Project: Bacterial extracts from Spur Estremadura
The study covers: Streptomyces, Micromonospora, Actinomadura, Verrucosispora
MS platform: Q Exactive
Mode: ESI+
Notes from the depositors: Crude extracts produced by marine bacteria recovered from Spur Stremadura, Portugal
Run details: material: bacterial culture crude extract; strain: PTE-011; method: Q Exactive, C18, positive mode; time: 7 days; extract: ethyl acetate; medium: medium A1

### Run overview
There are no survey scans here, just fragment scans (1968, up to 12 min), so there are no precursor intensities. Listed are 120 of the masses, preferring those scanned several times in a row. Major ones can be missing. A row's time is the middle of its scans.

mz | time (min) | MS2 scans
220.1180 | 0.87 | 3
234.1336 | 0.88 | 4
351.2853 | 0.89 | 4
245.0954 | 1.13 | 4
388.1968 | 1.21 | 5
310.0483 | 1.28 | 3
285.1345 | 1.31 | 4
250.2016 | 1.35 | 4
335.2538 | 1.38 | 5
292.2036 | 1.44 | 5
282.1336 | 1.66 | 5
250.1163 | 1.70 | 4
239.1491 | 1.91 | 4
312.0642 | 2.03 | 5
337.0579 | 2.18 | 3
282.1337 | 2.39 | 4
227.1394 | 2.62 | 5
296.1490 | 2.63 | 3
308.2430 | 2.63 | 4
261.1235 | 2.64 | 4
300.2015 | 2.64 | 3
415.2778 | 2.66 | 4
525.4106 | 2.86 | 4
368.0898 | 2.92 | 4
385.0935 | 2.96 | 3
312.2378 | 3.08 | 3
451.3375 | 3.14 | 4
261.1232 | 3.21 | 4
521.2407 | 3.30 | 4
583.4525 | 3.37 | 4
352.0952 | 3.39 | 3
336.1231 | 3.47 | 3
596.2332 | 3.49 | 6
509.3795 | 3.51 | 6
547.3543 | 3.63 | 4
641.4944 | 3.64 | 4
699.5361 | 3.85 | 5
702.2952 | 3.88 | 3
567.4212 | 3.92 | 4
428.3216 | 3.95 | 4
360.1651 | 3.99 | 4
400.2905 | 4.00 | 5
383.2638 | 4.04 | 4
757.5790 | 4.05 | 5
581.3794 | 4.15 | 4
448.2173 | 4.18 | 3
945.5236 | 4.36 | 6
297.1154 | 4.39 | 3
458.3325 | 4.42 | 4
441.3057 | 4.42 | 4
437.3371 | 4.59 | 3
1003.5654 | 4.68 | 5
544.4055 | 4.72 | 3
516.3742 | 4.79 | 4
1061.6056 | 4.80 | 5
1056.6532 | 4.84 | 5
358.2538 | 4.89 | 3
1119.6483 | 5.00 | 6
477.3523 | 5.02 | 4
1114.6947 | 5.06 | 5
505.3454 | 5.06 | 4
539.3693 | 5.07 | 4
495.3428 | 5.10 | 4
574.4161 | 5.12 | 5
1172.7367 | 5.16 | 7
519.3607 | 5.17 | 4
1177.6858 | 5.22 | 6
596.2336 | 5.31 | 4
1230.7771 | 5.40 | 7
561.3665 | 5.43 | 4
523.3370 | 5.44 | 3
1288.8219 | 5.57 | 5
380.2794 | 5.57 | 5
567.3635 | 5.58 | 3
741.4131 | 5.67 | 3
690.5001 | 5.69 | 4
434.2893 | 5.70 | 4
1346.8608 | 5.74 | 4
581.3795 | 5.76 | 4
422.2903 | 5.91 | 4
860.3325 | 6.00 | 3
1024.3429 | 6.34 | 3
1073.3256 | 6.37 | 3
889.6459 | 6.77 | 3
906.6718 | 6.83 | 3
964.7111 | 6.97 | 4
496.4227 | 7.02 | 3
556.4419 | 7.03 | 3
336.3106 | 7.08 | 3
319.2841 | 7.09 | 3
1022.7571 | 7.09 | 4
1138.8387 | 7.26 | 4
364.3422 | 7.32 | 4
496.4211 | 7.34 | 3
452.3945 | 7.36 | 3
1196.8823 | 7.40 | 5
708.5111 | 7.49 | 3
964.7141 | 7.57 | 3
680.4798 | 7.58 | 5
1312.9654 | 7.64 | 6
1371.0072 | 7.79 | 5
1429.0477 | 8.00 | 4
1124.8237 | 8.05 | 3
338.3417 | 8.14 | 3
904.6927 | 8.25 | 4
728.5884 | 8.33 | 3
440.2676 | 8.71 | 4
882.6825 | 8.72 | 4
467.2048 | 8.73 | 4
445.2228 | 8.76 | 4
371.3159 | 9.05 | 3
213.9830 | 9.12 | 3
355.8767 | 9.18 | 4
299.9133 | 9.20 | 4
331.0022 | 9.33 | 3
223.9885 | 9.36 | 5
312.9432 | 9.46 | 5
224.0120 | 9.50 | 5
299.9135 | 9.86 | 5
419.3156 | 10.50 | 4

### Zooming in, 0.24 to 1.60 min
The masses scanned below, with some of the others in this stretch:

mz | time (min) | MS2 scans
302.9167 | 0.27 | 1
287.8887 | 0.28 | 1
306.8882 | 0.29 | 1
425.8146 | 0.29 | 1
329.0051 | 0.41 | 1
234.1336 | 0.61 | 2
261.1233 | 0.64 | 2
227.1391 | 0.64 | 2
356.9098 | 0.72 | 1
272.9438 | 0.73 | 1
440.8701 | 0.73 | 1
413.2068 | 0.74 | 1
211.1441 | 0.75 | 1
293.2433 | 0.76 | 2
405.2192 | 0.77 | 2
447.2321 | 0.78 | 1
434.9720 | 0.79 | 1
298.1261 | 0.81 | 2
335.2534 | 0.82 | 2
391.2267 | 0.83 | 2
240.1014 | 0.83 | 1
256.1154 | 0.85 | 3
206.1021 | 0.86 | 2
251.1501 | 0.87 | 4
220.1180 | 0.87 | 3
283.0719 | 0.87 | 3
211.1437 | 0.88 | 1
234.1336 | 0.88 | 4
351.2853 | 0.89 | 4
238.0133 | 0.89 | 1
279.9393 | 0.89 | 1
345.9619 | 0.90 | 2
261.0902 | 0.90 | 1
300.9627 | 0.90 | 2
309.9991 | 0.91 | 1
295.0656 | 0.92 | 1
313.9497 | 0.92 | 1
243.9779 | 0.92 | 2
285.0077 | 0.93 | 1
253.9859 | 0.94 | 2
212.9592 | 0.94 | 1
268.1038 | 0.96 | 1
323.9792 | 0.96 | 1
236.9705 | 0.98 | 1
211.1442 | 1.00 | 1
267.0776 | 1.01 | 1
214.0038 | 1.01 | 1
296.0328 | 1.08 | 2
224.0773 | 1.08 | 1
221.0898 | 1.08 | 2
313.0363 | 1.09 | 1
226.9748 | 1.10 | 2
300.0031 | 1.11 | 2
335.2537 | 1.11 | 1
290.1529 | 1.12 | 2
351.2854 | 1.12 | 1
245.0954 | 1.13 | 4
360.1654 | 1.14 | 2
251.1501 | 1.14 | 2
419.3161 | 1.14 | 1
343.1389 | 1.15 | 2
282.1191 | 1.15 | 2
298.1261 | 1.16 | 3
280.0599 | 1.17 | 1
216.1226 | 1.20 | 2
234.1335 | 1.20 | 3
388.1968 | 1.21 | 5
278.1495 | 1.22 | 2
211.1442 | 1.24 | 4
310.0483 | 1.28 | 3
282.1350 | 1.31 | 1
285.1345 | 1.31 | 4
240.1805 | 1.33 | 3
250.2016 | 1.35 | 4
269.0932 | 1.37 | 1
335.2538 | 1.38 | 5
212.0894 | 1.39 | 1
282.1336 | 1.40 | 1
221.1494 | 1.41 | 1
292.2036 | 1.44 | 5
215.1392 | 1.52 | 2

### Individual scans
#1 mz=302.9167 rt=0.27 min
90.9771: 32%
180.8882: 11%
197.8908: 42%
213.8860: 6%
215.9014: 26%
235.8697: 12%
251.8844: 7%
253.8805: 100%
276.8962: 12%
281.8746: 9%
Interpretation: Likely inorganic or metal-containing ion. Confidence 0.80.

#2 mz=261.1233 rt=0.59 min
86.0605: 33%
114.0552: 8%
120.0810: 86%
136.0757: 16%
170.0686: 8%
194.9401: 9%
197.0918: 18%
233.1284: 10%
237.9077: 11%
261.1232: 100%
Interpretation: C14H17N2O3+; most likely C14H16N2O3 as [M+H]+. No structure assigned. Confidence 0.98. Class: Carboxylic acids and derivatives.
Candidates for C14H16N2O3 [M+H]+, with the chance of each: cyclo(-L-Phe-D-6-Hyp), O=C1C(Cc2ccccc2)N=C(O)C2(O)CCCN12, p=0.19; cyclo(Phe-4-Hyp), O=C1C(Cc2ccccc2)N=C(O)C2CC(O)CN12, p=0.19; 3S-hydroxylcyclo(S-Pro-S-Phe), O=C1NC(Cc2ccccc2)C(=O)N2C(O)CCC12, p=0.03; none of these, p=0.59

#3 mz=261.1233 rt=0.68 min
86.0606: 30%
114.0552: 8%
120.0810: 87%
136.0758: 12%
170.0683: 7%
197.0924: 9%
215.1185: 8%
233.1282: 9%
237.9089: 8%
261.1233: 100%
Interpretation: Losses from the precursor: CO to 233.1282. [M+H]+ of C14H16N2O3; a weak lead is cyclo(Phe-4-Hyp), O=C1C(Cc2ccccc2)N=C(O)C2CC(O)CN12 or something close to it. Confidence 0.58.
Candidates for C14H16N2O3 [M+H]+, with the chance of each: cyclo(Phe-4-Hyp), O=C1C(Cc2ccccc2)N=C(O)C2CC(O)CN12, p=0.35; cyclo(-L-Phe-D-6-Hyp), O=C1C(Cc2ccccc2)N=C(O)C2(O)CCCN12, p=0.10; none of these, p=0.55

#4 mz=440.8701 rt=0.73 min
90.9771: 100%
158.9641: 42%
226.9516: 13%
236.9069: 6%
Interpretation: Likely inorganic or metal-containing ion. Confidence 0.80.

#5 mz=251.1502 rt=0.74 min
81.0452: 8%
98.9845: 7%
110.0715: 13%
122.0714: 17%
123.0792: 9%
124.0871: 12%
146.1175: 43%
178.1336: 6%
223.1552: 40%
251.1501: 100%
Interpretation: Ion formula probably C12H19N4O2+. Confidence 0.51.
Candidates for C12H18N4O2 [M+H]+, with the chance of each: CC(=CCCO)N(C=O)Cc1cnc(C)nc1N, p=0.20; Cyclo(histidyl-leucyl), CC(C)CC1NC(=O)C(Cc2cnc[nH]2)NC1=O, p=0.12; none of these, p=0.68

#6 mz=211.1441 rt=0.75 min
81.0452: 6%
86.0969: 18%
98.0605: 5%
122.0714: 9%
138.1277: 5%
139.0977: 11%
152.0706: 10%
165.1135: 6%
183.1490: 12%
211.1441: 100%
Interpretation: C11H19N2O2+; most likely C11H18N2O2 as [M+H]+. No structure assigned. Confidence 0.97.
Candidates for C11H18N2O2 [M+H]+, with the chance of each: Cyclo(proline-leucine), CC(C)CC1NC(=O)C2CCCN2C1=O, p=0.36; none of these, p=0.64

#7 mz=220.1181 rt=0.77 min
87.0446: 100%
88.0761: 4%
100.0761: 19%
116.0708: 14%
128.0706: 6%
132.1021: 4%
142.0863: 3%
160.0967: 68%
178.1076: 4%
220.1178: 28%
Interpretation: C9H18NO5+; most likely C9H17NO5 as [M+H]+. No structure assigned. Confidence 0.96. Class: Carboxylic acids and derivatives.

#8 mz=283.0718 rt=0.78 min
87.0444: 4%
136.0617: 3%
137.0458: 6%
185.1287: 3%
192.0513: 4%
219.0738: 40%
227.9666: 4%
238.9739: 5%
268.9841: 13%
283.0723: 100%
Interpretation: Fragments with one fitting formula: 137.0458 C5H5N4O+, 87.0444 C4H7O2+. No confident formula. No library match.

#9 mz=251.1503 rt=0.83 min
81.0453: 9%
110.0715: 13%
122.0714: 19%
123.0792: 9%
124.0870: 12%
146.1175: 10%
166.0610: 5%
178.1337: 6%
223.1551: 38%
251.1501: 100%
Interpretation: Ion formula probably C12H19N4O2+. Confidence 0.51.
Candidates for C12H18N4O2 [M+H]+, with the chance of each: CC(=CCCO)N(C=O)Cc1cnc(C)nc1N, p=0.20; Cyclo(histidyl-leucyl), CC(C)CC1NC(=O)C(Cc2cnc[nH]2)NC1=O, p=0.12; none of these, p=0.68

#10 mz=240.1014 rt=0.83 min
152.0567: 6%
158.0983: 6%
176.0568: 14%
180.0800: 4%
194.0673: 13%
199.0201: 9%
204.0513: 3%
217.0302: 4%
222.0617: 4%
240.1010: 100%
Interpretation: Losses from the precursor: C2H4O2 to 180.0800. No confident formula. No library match.

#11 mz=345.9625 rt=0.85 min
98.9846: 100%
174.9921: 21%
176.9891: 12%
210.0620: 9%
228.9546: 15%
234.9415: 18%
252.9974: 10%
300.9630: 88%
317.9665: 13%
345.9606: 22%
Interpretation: No confident formula. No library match.

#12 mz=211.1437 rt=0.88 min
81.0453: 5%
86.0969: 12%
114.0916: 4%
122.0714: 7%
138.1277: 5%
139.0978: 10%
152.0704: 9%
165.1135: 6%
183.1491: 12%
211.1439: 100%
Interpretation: C11H19N2O2+; most likely C11H18N2O2 as [M+H]+. No structure assigned. Confidence 0.96.
Candidates for C11H18N2O2 [M+H]+, with the chance of each: Cyclo(proline-leucine), CC(C)CC1NC(=O)C2CCCN2C1=O, p=0.36; none of these, p=0.64

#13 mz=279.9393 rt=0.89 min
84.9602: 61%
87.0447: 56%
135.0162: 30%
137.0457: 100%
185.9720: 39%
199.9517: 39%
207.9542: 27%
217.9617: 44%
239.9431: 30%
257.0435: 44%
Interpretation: No confident formula. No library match.

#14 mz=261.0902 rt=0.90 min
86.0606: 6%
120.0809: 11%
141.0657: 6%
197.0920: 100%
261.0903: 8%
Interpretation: C10H17N2O4S+; most likely C10H16N2O4S as [M+H]+. No structure assigned. Confidence 1.00.

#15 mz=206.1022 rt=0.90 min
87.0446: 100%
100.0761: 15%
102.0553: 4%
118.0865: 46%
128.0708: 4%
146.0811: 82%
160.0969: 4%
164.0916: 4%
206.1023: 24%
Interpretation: C8H16NO5+; most likely C8H15NO5 as [M+H]+. No structure assigned. Confidence 0.95.

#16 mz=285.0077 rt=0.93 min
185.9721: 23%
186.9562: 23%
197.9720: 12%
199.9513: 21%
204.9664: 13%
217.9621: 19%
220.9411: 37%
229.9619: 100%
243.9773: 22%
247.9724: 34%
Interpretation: Likely inorganic or metal-containing ion. Confidence 0.80.

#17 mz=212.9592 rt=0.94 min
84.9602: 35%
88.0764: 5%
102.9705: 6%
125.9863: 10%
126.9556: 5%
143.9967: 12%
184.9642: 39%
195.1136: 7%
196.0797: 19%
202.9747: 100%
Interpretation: Likely inorganic or metal-containing ion. Confidence 0.80.

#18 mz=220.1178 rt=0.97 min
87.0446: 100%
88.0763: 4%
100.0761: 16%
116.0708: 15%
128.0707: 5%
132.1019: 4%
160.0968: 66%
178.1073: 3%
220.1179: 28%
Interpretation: C9H18NO5+; most likely C9H17NO5 as [M+H]+. No structure assigned. Confidence 0.96.

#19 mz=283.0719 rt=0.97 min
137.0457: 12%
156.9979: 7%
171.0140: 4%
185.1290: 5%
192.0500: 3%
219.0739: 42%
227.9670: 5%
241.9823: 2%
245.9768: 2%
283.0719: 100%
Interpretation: Appears at about the same time as scan 14, and the two masses fit one molecule, C10H16N2O4S, as [M+H]+ there and [M+Na]+ here. That would make the ion C10H16N2NaO4S+.

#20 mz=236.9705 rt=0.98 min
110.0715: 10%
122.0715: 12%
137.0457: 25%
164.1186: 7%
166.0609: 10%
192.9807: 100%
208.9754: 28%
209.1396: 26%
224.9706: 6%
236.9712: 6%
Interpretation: Losses from the precursor: CO to 208.9754, CO2 to 192.9807. No confident formula. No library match.

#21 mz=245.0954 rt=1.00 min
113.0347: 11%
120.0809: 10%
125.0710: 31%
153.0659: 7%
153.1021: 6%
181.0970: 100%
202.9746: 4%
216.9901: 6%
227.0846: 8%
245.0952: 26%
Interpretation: C10H17N2O3S+; most likely C10H16N2O3S as [M+H]+. No structure assigned. Confidence 0.99.
Candidates for C10H16N2O3S [M+H]+, with the chance of each: Cyclo(L-Pro-OMet), C[S+]([O-])CCC1NC(=O)C2CCCN2C1=O, p=0.24; none of these, p=0.76

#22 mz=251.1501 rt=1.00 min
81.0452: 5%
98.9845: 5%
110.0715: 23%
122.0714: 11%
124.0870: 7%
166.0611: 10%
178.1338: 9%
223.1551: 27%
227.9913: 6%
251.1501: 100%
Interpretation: Ion formula probably C12H19N4O2+. Confidence 0.51.
Candidates for C12H18N4O2 [M+H]+, with the chance of each: CC(=CCCO)N(C=O)Cc1cnc(C)nc1N, p=0.20; Cyclo(histidyl-leucyl), CC(C)CC1NC(=O)C(Cc2cnc[nH]2)NC1=O, p=0.12; none of these, p=0.68

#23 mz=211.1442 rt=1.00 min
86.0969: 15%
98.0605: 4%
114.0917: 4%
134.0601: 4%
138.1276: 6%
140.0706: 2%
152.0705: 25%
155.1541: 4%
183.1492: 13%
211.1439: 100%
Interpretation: The ion is C11H19N2O2+. Confidence 1.00. Class: Carboxylic acids and derivatives.

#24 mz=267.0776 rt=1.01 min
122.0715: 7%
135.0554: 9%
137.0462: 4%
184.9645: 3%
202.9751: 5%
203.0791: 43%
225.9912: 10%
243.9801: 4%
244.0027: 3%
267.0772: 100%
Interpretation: C10H16N2NaO3S+; most likely C10H16N2O3S as [M+Na]+. No structure assigned. This ion alone may not settle the call. Confidence 0.93.

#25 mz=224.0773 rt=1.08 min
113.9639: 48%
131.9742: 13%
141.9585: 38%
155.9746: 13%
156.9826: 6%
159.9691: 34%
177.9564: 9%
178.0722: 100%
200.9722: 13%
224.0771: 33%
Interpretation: Losses from the precursor: CH2O2 to 178.0722. C8H10N5O3+; most likely C8H9N5O3 as [M+H]+. No structure assigned. Much of the strong signal is not assigned to this ion.

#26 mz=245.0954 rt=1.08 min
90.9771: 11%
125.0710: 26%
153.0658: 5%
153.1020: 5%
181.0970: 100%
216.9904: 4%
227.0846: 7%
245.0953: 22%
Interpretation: The ion is C10H17N2O3S+. Confidence 0.99.

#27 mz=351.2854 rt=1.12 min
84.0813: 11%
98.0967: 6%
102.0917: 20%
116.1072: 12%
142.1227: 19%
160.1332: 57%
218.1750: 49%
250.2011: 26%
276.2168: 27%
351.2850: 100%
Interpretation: C17H39N2O5+; most likely C17H38N2O5 as [M+H]+. No structure assigned. Confidence 0.98.

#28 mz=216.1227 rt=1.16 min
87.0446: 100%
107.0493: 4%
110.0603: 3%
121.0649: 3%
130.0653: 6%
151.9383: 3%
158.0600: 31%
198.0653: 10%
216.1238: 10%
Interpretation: The ion is C10H18NO4+. Confidence 0.99.

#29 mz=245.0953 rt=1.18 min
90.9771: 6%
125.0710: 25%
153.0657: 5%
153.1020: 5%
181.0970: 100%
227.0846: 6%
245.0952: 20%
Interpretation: The ion is C10H17N2O3S+. Confidence 1.00.

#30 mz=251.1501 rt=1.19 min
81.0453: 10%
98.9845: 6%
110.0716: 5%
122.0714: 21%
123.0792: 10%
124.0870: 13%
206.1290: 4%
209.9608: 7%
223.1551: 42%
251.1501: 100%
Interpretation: C12H19N4O2+; most likely C12H18N4O2 as [M+H]+. No structure assigned. Confidence 0.71.
Candidates for C12H18N4O2 [M+H]+, with the chance of each: CC(=CCCO)N(C=O)Cc1cnc(C)nc1N, p=0.19; CCC(=O)C(C)N(C=O)Cc1cnc(C)nc1N (in silico), p=0.09; none of these, p=0.72

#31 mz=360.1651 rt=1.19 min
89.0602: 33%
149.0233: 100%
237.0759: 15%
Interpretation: [M+NH4]+ of C16H22O8; a weak lead is bis[2-(2-hydroxyethoxy)ethyl] benzene-1,2-dicarboxylate, O=C(OCCOCCO)c1ccccc1C(=O)OCCOCCO or something close to it. Confidence 0.52. Class: Benzene and substituted derivatives.
Candidates for C16H22O8 [M+NH4]+, with the chance of each: bis[2-(2-hydroxyethoxy)ethyl] benzene-1,2-dicarboxylate, O=C(OCCOCCO)c1ccccc1C(=O)OCCOCCO, p=0.27; none of these, p=0.73

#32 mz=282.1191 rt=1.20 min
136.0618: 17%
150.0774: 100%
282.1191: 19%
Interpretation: The ion is C11H16N5O4+. Confidence 0.98.

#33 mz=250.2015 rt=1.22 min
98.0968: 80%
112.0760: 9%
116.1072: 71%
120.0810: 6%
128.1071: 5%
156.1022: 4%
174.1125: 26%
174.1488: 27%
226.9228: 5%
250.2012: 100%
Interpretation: Ion formula probably C12H28NO4+. Confidence 0.53.

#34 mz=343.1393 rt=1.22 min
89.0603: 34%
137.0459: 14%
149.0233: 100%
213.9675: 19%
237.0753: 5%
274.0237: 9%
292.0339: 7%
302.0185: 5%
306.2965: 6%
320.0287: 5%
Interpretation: Appears at about the same time as scan 31, and together they fit one molecule, C16H22O8, as [M+NH4]+ there and [M+H]+ here. The ion is then C16H23O8+.
Candidates for C16H22O8 [M+H]+, with the chance of each: bis[2-(2-hydroxyethoxy)ethyl] benzene-1,2-dicarboxylate, O=C(OCCOCCO)c1ccccc1C(=O)OCCOCCO, p=0.51; none of these, p=0.49

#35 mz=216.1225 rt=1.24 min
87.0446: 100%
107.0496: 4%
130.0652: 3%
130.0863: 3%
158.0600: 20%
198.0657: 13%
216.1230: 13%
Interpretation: The ion is C10H18NO4+. Confidence 0.99.

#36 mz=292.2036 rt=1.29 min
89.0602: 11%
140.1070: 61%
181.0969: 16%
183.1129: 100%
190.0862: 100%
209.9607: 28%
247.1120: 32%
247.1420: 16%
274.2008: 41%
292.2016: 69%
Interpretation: Fragments with one fitting formula: 140.1070 C8H14NO+, 89.0602 C4H9O2+. No confident formula. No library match.

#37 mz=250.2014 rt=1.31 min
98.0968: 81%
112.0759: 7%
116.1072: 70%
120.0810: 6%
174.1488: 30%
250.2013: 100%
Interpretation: The ion is C12H28NO4+. Confidence 0.96.

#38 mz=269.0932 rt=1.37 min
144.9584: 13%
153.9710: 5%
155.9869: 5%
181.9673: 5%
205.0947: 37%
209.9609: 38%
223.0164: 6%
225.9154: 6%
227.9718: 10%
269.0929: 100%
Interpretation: No confident formula. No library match.

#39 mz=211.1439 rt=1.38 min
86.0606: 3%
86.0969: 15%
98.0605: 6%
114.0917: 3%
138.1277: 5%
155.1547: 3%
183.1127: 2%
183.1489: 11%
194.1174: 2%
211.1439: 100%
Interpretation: C11H19N2O2+; most likely C11H18N2O2 as [M+H]+. No structure assigned. Confidence 0.73.

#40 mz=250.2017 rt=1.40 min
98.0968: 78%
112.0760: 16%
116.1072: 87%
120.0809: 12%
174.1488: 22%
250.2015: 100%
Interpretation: Ion formula probably C12H28NO4+. Confidence 0.53.

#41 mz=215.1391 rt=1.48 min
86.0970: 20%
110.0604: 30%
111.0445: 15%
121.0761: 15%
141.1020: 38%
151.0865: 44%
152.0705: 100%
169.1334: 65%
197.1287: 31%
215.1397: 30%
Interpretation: C10H19N2O3+; most likely C10H18N2O3 as [M+H]+. No structure assigned. Confidence 0.74.

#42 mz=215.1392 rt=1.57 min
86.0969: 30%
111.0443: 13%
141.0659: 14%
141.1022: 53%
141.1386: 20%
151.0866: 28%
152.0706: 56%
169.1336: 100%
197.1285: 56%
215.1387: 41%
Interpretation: C10H19N2O3+; most likely C10H18N2O3 as [M+H]+. No structure assigned. Confidence 0.98.
Candidates for C10H18N2O3 [M+H]+, with the chance of each: CC(C)CC1NC(=O)C(C(C)O)NC1=O, p=0.17; 3-butan-2-yl-6-(1-hydroxyethyl)piperazine-2,5-dione, CCC(C)C1NC(=O)C(C(C)O)NC1=O (in silico), p=0.05; none of these, p=0.78

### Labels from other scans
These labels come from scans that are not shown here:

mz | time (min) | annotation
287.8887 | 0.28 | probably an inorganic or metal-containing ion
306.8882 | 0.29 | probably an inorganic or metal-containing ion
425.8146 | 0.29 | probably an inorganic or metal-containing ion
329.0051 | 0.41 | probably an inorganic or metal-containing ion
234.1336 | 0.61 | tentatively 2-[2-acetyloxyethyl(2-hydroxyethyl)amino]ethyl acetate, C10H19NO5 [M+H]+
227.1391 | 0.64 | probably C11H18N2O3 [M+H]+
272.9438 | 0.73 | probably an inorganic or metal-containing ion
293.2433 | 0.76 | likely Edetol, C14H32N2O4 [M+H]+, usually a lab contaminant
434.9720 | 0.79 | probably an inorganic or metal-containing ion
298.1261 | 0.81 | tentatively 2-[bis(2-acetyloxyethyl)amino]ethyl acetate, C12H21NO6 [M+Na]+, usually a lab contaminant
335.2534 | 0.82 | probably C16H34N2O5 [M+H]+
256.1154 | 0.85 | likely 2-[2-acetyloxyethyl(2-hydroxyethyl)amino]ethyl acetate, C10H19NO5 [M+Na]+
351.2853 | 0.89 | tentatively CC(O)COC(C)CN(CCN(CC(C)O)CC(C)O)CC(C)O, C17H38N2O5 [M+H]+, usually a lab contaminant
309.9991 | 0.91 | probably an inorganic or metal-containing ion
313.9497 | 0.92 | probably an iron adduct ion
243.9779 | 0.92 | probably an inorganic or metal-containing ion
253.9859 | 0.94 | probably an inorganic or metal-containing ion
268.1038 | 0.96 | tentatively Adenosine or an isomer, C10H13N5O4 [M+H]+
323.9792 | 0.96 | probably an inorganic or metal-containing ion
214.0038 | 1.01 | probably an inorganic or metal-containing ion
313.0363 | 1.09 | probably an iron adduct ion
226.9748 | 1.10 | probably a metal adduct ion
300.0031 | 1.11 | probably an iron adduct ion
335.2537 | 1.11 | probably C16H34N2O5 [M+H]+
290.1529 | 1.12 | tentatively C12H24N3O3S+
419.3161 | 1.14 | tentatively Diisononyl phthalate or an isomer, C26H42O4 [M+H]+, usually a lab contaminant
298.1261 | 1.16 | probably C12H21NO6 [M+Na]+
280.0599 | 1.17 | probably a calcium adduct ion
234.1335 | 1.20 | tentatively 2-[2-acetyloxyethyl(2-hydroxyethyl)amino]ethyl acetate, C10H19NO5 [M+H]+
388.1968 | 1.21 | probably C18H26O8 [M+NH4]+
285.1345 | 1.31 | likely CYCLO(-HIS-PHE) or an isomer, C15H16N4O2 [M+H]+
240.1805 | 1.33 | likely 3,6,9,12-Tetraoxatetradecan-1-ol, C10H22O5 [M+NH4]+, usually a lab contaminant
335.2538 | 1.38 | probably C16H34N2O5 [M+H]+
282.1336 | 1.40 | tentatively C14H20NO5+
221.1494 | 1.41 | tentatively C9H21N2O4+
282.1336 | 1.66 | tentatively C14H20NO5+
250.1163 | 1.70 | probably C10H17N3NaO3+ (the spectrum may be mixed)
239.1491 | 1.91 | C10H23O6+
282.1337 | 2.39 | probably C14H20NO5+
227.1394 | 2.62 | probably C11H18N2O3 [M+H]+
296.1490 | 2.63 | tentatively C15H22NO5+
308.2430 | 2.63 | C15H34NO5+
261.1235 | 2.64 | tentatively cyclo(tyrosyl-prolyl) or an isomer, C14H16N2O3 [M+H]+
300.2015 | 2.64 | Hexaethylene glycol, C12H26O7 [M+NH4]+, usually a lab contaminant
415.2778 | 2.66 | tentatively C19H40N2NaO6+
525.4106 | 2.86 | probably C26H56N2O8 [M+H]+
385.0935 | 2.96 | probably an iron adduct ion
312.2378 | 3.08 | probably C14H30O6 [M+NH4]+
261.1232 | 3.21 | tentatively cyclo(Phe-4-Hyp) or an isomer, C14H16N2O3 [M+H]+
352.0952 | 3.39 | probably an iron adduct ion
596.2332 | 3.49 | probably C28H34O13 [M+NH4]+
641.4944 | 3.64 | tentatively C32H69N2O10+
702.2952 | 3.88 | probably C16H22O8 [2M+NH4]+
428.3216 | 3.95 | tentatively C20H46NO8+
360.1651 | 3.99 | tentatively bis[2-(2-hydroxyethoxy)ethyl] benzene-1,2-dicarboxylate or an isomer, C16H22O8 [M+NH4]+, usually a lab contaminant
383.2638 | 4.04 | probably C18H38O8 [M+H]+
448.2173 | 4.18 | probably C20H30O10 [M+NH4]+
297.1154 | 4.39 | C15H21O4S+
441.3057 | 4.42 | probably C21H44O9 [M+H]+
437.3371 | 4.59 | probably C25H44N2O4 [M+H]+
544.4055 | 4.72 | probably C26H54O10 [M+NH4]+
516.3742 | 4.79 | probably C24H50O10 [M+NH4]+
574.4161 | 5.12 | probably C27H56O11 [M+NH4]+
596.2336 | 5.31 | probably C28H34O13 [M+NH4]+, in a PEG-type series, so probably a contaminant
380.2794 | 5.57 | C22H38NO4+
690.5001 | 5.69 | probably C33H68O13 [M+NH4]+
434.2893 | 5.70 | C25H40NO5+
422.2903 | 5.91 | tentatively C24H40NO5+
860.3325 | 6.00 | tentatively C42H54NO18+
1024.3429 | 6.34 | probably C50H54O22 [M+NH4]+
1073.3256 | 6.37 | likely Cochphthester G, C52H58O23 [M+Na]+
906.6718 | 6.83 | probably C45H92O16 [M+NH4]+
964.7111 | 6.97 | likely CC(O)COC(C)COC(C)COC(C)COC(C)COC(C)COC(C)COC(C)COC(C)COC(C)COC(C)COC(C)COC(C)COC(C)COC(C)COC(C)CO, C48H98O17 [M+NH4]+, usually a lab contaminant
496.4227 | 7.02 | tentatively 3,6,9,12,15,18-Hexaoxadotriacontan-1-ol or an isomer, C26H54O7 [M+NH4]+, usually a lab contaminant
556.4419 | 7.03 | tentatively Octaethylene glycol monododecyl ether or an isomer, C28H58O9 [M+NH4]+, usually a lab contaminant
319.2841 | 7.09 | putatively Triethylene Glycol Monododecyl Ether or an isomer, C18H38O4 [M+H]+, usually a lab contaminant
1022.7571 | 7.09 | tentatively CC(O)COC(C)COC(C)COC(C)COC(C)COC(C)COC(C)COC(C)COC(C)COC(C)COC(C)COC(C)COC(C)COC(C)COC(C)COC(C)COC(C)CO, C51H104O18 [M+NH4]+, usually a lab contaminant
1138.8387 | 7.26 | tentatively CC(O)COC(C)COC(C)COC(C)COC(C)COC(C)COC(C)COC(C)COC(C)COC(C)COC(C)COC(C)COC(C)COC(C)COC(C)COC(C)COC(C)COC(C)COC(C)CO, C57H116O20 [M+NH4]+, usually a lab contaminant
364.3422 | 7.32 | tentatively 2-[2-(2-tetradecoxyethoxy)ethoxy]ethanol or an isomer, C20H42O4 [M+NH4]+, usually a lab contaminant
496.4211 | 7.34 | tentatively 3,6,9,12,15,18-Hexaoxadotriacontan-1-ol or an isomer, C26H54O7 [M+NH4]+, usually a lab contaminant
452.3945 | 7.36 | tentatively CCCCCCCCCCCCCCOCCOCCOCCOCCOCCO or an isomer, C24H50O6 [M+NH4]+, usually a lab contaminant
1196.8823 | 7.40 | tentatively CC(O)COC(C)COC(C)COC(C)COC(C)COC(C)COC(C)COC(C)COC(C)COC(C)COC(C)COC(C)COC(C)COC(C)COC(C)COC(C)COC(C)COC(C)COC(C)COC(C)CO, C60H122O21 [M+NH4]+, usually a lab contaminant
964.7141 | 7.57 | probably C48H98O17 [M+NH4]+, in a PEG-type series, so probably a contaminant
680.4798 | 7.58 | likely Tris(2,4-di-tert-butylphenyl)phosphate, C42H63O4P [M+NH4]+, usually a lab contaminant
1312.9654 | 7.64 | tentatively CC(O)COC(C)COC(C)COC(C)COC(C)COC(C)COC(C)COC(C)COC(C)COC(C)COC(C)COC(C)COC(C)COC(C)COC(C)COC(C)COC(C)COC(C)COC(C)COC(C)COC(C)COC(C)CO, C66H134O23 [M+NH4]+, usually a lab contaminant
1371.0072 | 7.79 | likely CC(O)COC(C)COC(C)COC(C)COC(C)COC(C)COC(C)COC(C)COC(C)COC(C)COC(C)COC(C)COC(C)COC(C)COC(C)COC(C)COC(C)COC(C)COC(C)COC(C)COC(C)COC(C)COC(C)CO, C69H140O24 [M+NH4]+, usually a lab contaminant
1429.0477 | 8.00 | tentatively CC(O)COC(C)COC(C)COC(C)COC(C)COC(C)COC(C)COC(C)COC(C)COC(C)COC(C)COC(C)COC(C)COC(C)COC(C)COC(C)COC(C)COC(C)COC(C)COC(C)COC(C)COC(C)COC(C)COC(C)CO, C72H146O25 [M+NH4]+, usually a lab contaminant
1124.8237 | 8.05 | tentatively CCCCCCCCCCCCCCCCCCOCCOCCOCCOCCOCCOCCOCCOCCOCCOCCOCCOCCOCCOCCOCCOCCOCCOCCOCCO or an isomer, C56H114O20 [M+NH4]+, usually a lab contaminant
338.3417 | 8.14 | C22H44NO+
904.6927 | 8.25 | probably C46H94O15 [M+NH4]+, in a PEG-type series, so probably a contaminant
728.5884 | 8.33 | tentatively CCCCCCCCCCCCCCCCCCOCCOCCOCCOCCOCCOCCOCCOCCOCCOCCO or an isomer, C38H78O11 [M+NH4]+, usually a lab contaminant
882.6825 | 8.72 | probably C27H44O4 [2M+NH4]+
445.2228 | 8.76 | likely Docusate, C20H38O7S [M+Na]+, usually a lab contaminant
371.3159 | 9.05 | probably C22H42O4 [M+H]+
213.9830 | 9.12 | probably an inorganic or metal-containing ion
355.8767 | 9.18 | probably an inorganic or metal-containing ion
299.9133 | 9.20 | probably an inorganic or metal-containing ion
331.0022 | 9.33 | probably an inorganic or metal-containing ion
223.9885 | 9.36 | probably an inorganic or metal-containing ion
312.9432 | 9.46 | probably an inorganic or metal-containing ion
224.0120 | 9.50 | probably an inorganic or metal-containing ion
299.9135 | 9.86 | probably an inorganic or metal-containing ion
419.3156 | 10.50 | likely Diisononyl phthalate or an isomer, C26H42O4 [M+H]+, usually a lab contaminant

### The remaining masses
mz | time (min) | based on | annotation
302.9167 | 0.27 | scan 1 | probably an inorganic or metal-containing ion
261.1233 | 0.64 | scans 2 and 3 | tentatively cyclo(Phe-4-Hyp) or an isomer, C14H16N2O3 [M+H]+
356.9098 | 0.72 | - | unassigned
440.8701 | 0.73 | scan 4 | probably an inorganic or metal-containing ion
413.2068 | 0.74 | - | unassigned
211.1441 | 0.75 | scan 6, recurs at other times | probably C11H18N2O2 [M+H]+ (perhaps background, or a peak's tail)
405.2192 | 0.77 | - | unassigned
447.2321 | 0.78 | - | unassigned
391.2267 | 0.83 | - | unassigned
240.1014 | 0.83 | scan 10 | unassigned
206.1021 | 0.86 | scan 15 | probably C8H15NO5 [M+H]+
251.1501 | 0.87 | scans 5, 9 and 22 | tentatively C12H19N4O2+
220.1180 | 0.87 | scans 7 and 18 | probably C9H17NO5 [M+H]+
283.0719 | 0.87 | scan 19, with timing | probably [M+Na]+ of the molecule that gives 261.0902 (C10H16N2O4S)
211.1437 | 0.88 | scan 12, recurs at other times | probably C11H18N2O2 [M+H]+ (perhaps background, or a peak's tail)
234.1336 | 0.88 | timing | probably [M+H]+ of the molecule that gives 256.1154 (C10H19NO5)
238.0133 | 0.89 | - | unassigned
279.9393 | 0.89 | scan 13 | unassigned
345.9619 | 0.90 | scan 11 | unassigned
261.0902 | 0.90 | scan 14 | probably C10H16N2O4S [M+H]+
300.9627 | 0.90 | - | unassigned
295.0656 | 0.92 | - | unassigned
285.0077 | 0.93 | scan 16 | probably an inorganic or metal-containing ion
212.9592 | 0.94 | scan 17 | probably an inorganic or metal-containing ion
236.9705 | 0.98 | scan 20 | unassigned
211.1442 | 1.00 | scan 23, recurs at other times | C11H19N2O2+ (perhaps background, or a peak's tail)
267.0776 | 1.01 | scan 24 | probably C10H16N2O3S [M+Na]+
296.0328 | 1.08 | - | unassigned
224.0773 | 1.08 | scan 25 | probably C8H9N5O3 [M+H]+ (the spectrum may be mixed)
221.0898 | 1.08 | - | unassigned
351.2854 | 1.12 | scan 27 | probably C17H38N2O5 [M+H]+
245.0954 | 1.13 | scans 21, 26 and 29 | probably C10H16N2O3S [M+H]+
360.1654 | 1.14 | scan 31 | tentatively bis[2-(2-hydroxyethoxy)ethyl] benzene-1,2-dicarboxylate or an isomer, C16H22O8 [M+NH4]+, usually a lab contaminant
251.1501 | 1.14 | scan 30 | probably C12H18N4O2 [M+H]+
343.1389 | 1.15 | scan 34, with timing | probably [M+H]+ of the molecule that gives 360.1654 (C16H22O8), usually a lab contaminant
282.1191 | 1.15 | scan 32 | C11H16N5O4+
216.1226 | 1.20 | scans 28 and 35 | C10H18NO4+
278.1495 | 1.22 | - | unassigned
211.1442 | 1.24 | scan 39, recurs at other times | probably C11H18N2O2 [M+H]+ (perhaps background, or a peak's tail)
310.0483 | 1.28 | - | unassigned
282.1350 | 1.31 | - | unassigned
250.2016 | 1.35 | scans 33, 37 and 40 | tentatively C12H28NO4+
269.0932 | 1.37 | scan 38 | unassigned
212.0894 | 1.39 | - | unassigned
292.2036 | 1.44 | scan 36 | unassigned
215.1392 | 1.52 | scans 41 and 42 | probably C10H18N2O3 [M+H]+
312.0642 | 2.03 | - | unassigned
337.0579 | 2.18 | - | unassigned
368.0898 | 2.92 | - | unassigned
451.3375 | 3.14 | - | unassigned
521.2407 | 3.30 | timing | probably [2M+H]+ of the molecule that gives 261.1232 (tentatively cyclo(Phe-4-Hyp) or an isomer)
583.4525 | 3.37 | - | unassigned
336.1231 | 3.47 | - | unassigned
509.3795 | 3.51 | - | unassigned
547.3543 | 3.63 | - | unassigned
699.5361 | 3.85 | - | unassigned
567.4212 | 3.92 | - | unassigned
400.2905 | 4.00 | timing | probably [M+NH4]+ of the molecule that gives 383.2638 (C18H38O8)
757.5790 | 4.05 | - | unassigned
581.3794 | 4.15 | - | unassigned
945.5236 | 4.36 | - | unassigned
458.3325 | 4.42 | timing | probably [M+NH4]+ of the molecule that gives 441.3057 (C21H44O9)
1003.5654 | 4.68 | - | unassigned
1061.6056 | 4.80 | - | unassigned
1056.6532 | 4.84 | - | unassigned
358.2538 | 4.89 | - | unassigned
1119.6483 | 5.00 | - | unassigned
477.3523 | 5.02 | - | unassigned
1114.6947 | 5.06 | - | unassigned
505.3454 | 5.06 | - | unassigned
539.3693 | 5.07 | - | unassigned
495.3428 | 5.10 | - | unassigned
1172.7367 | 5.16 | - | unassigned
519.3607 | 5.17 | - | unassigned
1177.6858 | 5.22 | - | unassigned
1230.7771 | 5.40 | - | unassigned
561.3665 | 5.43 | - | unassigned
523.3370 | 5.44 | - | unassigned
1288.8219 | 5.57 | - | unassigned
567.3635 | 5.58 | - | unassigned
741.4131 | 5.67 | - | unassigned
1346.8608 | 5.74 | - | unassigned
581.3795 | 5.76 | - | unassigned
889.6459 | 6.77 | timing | probably [M+H]+ of the molecule that gives 906.6718 (C45H92O16)
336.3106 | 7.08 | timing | probably [M+NH4]+ of the molecule that gives 319.2841 (putatively Triethylene Glycol Monododecyl Ether or an isomer), usually a lab contaminant
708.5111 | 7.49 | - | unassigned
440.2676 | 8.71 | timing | probably [M+NH4]+ of the molecule that gives 445.2228 (likely Docusate), usually a lab contaminant
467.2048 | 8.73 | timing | probably [M+2Na-H]+ of the molecule that gives 445.2228 (likely Docusate), usually a lab contaminant

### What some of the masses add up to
- At 0.85 min, 2 masses probably come from one molecule, likely 2-[2-acetyloxyethyl(2-hydroxyethyl)amino]ethyl acetate (C10H19NO5): 256.1154 [M+Na]+ and 234.1336 [M+H]+.
- At 0.90 min, 2 masses probably come from one molecule, C10H16N2O4S: 261.0902 [M+H]+ and 283.0719 [M+Na]+.
- At 1.14 min, 2 masses probably come from one molecule, tentatively bis[2-(2-hydroxyethoxy)ethyl] benzene-1,2-dicarboxylate or an isomer (C16H22O8), usually a lab contaminant: 360.1654 [M+NH4]+ and 343.1389 [M+H]+.
- At 3.21 min, 2 masses probably come from one molecule, tentatively cyclo(Phe-4-Hyp) or an isomer (C14H16N2O3): 261.1232 [M+H]+ and 521.2407 [2M+H]+.
- At 4.04 min, 2 masses probably come from one molecule, C18H38O8: 383.2638 [M+H]+ and 400.2905 [M+NH4]+.
- At 4.42 min, 2 masses probably come from one molecule, C21H44O9: 441.3057 [M+H]+ and 458.3325 [M+NH4]+.
- At 6.83 min, 2 masses probably come from one molecule, C45H92O16: 906.6718 [M+NH4]+ and 889.6459 [M+H]+.
- At 7.09 min, 2 masses probably come from one molecule, putatively Triethylene Glycol Monododecyl Ether or an isomer (C18H38O4), usually a lab contaminant: 319.2841 [M+H]+ and 336.3106 [M+NH4]+.
- At 8.76 min, 3 masses probably come from one molecule, likely Docusate (C20H38O7S), usually a lab contaminant: 445.2228 [M+Na]+, 440.2676 [M+NH4]+ and 467.2048 [M+2Na-H]+.